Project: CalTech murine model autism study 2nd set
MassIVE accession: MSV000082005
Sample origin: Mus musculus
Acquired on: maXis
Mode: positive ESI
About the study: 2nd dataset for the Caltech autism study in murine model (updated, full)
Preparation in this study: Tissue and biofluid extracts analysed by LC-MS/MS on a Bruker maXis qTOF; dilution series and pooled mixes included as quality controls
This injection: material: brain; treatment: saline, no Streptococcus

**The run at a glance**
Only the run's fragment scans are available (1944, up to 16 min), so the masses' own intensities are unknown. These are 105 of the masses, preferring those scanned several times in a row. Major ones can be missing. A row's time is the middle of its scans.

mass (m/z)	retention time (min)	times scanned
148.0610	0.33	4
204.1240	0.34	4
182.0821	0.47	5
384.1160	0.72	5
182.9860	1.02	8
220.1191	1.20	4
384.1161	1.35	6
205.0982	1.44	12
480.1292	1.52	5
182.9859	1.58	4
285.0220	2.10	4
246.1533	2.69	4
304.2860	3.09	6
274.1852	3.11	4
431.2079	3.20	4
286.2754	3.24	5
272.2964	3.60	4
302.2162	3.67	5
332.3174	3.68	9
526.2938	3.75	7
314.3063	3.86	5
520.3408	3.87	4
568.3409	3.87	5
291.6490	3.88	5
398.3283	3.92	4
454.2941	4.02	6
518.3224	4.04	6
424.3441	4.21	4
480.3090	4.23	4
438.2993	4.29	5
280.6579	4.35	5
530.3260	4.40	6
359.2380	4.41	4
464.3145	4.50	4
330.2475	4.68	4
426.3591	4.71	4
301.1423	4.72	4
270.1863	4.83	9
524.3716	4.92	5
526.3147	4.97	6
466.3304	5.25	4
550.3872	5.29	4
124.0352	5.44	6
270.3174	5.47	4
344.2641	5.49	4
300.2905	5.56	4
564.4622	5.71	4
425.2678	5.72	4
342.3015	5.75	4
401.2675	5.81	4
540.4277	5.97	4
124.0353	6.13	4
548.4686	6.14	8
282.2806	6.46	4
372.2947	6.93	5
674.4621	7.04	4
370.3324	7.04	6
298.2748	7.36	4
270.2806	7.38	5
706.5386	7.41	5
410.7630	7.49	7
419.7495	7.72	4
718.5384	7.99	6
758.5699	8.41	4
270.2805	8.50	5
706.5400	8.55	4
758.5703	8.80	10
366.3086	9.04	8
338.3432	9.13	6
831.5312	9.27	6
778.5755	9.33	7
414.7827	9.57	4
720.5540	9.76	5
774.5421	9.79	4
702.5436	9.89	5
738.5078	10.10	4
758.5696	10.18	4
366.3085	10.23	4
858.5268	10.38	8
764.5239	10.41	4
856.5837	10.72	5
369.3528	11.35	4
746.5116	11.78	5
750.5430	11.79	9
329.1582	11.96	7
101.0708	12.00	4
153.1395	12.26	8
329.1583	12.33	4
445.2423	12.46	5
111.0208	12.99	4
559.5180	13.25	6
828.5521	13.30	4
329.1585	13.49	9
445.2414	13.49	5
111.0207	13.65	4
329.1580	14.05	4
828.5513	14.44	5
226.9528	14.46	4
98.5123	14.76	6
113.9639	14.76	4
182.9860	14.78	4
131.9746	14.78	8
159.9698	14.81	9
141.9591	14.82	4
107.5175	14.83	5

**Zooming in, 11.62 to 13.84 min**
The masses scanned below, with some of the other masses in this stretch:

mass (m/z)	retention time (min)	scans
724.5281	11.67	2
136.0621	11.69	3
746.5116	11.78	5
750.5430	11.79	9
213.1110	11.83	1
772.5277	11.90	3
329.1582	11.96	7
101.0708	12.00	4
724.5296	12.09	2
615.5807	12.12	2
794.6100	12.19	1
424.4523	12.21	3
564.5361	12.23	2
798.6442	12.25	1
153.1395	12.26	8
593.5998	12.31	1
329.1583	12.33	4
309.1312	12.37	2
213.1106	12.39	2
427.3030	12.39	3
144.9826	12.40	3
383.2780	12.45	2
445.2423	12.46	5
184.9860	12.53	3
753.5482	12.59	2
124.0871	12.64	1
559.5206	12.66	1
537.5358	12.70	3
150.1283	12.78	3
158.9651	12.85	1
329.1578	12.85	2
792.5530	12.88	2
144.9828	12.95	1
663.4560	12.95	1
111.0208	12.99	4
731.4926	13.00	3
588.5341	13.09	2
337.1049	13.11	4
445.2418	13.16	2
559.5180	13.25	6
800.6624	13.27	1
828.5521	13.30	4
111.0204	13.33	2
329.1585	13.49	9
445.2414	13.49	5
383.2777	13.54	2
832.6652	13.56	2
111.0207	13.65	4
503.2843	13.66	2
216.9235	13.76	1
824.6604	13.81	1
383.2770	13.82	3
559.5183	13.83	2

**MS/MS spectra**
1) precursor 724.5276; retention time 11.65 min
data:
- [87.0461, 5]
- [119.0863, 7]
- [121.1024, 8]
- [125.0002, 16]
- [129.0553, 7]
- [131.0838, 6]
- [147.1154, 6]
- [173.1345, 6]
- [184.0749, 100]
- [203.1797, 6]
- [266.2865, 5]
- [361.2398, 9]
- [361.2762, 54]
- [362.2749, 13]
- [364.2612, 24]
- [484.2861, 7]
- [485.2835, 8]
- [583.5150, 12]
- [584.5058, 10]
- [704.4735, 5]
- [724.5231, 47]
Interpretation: The ion is C41H75NO7P+. Class: Glycerophospholipids.

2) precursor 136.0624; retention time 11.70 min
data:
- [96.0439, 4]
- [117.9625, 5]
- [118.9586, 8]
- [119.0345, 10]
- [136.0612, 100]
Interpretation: Ion formula probably C5H6N5+.

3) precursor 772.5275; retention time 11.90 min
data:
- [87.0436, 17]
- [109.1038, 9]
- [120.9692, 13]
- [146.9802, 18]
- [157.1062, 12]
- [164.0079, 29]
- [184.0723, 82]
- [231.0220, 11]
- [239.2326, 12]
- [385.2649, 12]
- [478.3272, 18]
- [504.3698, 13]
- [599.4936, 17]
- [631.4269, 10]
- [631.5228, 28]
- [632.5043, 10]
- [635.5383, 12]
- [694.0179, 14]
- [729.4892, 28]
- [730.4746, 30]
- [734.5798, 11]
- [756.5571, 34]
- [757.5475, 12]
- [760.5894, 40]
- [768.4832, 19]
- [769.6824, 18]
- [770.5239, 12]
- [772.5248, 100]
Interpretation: The ion is C43H76NNaO7P+. Another ion of the same compound would help confirm this.

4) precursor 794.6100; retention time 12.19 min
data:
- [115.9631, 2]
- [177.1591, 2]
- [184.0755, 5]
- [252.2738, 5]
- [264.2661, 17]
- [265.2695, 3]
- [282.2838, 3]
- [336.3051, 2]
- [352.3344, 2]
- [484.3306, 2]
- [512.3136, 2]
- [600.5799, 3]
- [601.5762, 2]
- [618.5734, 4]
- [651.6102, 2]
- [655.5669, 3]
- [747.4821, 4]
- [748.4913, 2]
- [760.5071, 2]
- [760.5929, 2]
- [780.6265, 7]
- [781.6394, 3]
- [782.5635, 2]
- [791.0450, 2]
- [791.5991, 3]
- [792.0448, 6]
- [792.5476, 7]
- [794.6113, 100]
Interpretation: Ion formula probably C46H85NO7P+. A better scan would help confirm this.

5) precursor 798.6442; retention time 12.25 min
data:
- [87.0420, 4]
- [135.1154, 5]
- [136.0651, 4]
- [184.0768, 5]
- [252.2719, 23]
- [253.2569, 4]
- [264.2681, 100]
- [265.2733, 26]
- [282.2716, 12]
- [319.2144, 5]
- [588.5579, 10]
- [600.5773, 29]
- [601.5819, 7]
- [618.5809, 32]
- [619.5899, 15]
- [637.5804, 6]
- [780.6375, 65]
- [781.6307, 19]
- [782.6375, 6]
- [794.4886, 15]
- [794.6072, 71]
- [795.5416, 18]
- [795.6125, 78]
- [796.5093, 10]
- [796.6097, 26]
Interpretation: Precursor loses C6H12O6 to 618.5809. Ion formula probably C46H88NO9+. A better scan would help confirm this. Much of the strong signal is not assigned to this ion.

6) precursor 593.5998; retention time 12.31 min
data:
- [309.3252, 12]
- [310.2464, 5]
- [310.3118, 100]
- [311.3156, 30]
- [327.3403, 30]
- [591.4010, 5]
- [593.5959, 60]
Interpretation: Ion formula probably C38H77N2O2+. The call may need more than this one scan.
Structure candidates for C38H76N2O2 [M+H]+, most likely first: CCCCCCCCCCCCCCCCCC(=O)NCCNC(=O)CCCCCCCCCCCCCCCCC 0.45; N-(2-aminoethyl)-N-octadecanoyloctadecanamide, CCCCCCCCCCCCCCCCCC(=O)N(CCN)C(=O)CCCCCCCCCCCCCCCCC 0.03; not listed 0.52

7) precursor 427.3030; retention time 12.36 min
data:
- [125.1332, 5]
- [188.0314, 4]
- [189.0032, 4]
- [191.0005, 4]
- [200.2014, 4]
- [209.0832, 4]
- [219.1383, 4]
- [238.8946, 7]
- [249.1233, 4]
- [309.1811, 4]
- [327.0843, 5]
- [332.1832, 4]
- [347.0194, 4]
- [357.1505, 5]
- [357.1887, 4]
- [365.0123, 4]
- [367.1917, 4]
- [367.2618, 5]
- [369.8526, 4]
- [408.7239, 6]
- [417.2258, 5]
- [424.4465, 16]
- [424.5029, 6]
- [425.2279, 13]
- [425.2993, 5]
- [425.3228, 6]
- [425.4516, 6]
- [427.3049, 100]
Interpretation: Low-mass fragments fit 125.1332 C9H17+.

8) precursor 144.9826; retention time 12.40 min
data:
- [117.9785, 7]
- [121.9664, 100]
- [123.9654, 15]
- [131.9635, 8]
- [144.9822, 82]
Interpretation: Reads as inorganic or metal-containing ion.

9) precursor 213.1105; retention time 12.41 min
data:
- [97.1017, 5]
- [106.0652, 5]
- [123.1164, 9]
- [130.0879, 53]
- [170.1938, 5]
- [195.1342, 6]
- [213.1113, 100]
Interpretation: Low-mass fragments fit 123.1164 C9H15+, 106.0652 C7H8N+, 97.1017 C7H13+.

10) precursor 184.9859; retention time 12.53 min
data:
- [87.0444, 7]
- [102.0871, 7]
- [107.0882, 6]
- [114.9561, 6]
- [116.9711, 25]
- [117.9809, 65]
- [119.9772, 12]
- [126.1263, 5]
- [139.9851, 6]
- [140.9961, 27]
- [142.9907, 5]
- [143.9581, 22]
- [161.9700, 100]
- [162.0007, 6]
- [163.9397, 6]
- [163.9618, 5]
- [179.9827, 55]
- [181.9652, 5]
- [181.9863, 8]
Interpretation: Reads as inorganic or metal-containing ion.

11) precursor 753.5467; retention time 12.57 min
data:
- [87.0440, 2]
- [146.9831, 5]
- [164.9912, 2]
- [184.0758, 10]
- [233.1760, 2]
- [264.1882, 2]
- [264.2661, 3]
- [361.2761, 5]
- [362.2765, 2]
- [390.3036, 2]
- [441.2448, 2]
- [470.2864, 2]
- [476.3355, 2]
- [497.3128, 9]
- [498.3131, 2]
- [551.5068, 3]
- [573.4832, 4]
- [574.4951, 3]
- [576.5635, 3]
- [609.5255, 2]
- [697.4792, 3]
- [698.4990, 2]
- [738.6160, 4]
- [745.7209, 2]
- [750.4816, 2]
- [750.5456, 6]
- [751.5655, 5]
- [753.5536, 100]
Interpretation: Precursor loses C6H12O6 to 573.4832. Low-mass fragments fit 87.0440 C4H7O2+.

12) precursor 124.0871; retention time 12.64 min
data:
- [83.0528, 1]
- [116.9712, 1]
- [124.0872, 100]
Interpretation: Ion formula probably C6H10N3+. A better scan would help confirm this.

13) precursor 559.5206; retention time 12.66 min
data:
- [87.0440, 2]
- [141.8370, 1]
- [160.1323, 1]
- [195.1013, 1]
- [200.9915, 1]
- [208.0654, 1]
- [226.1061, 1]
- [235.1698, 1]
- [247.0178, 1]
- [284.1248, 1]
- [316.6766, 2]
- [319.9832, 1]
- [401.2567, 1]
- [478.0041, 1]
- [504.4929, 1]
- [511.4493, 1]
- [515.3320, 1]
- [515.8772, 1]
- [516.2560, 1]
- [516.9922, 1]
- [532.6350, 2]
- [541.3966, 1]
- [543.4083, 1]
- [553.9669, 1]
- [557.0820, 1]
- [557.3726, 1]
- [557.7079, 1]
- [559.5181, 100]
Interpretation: The ion is C34H68N2NaO2+. Another ion of the same compound would help confirm this.

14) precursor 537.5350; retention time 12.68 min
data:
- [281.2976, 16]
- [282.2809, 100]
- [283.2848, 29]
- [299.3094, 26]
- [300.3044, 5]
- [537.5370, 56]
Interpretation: Tentatively N-[2-(hexadecanoylamino)ethyl]hexadecanamide, CCCCCCCCCCCCCCCC(=O)NCCNC(=O)CCCCCCCCCCCCCCC or a related isomer (C34H68N2O2, [M+H]+). Class: Fatty Acyls. A better scan would help confirm this.

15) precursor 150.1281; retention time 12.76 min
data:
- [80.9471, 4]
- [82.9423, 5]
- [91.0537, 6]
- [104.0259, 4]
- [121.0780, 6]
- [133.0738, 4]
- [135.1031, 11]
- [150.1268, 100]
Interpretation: Precursor loses C3H9N to 91.0537. Ion formula probably C10H16N+. A better scan would help confirm this.

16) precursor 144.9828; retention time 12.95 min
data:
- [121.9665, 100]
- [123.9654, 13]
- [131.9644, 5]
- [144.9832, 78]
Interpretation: Reads as inorganic or metal-containing ion.

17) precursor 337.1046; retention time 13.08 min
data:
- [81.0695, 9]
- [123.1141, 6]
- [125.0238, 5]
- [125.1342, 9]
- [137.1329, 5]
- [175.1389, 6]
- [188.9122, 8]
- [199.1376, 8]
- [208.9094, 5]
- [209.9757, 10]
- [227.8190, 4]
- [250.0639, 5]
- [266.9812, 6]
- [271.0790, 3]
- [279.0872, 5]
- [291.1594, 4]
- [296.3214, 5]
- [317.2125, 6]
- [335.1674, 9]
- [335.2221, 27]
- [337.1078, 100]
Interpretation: Low-mass fragments fit 137.1329 C10H17+, 125.0238 C6H5O3+, 81.0695 C6H9+.

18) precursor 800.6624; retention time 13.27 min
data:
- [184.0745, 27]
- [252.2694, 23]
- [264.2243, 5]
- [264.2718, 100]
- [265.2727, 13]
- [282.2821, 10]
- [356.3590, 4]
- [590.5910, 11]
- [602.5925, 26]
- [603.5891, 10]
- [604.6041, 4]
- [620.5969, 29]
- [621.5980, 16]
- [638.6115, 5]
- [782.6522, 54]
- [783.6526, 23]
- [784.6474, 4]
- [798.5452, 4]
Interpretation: Precursor loses H2O to 782.6522, C6H12O6 to 620.5969. Ion formula probably C46H90NO9+. The call may need more than this one scan.

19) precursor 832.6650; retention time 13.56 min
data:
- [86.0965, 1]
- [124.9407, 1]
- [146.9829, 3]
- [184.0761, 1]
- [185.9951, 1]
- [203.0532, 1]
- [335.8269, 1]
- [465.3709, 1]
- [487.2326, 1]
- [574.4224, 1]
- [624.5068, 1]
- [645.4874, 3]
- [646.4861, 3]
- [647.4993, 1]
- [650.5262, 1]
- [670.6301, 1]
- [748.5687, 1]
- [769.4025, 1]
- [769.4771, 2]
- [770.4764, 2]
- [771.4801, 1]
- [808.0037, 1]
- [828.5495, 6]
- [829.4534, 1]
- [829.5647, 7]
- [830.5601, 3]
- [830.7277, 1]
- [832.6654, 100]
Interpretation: Fragment formulas: 748.5687 C42H79NNaO8+, 203.0532 C6H12NaO6+, 184.0761 C12H10NO+, 86.0965 C5H12N+. Ion formula probably C48H91NNaO8+.

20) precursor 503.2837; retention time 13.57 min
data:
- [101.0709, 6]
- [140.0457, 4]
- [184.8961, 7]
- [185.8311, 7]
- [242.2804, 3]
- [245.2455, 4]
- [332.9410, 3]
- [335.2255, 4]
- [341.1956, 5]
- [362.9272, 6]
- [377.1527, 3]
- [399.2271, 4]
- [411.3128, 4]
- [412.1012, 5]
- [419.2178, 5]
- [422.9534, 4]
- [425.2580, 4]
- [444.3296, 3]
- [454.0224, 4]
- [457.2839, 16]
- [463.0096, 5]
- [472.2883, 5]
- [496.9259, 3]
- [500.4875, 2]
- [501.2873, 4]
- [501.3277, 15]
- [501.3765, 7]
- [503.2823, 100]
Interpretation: Low-mass fragments fit 140.0457 C5H6N3O2+, 101.0709 C4H9N2O+.

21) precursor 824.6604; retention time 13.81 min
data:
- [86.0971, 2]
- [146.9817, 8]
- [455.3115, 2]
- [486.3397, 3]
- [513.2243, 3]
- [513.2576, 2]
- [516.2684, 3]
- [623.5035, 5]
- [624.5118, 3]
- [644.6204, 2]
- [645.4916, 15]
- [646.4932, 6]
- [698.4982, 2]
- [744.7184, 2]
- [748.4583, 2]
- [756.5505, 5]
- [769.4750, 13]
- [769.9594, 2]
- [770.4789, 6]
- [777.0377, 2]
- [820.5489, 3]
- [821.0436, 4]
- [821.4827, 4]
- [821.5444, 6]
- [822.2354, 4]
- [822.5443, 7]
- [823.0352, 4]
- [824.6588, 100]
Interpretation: Ion formula probably C46H91NNaO9+. Another ion of the same compound would help confirm this.

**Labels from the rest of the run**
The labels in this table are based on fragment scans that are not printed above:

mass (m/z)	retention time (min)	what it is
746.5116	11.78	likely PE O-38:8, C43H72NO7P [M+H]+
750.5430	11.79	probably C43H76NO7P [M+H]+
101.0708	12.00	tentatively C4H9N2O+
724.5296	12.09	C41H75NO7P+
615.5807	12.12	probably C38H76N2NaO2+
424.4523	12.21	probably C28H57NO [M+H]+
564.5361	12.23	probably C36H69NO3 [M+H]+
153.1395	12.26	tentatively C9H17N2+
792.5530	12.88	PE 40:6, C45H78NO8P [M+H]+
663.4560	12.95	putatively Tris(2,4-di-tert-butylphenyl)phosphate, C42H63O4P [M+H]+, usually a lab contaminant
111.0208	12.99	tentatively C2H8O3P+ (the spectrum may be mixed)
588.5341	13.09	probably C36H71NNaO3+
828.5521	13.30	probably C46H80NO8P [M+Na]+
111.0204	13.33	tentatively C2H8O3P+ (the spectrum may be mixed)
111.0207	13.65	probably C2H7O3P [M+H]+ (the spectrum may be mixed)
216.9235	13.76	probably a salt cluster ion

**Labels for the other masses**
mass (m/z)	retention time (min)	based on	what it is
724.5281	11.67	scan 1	C41H75NO7P+
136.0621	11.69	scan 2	tentatively C5H6N5+
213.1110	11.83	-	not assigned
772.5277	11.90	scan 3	probably C43H76NNaO7P+
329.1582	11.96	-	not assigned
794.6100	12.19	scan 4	tentatively C46H85NO7P+
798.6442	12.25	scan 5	tentatively C46H88NO9+ (the spectrum may be mixed)
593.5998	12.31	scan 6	tentatively C38H77N2O2+
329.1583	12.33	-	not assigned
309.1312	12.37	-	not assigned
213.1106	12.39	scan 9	not assigned
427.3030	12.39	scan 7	not assigned
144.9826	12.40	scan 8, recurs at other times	probably an inorganic or metal-containing ion (perhaps background, or a peak's tail)
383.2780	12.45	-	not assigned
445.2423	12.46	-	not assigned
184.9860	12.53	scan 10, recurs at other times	probably an inorganic or metal-containing ion (perhaps background, or a peak's tail)
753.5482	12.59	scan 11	not assigned
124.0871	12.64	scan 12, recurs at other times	tentatively C6H10N3+ (perhaps background, or a peak's tail)
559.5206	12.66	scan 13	probably C34H68N2NaO2+
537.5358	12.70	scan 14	tentatively N-[2-(hexadecanoylamino)ethyl]hexadecanamide or an isomer, C34H68N2O2 [M+H]+, usually a lab contaminant
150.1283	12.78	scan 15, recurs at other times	tentatively C10H16N+ (perhaps background, or a peak's tail)
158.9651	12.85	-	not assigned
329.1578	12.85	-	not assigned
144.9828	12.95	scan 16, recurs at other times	probably an inorganic or metal-containing ion (perhaps background, or a peak's tail)
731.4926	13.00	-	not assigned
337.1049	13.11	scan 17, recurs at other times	not assigned (perhaps background, or a peak's tail)
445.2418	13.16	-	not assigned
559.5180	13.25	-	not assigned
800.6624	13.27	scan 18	tentatively C46H90NO9+
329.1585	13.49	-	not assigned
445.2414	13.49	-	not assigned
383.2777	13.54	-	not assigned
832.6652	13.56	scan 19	tentatively C48H91NNaO8+
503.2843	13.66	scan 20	not assigned
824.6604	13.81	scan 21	tentatively C46H91NNaO9+
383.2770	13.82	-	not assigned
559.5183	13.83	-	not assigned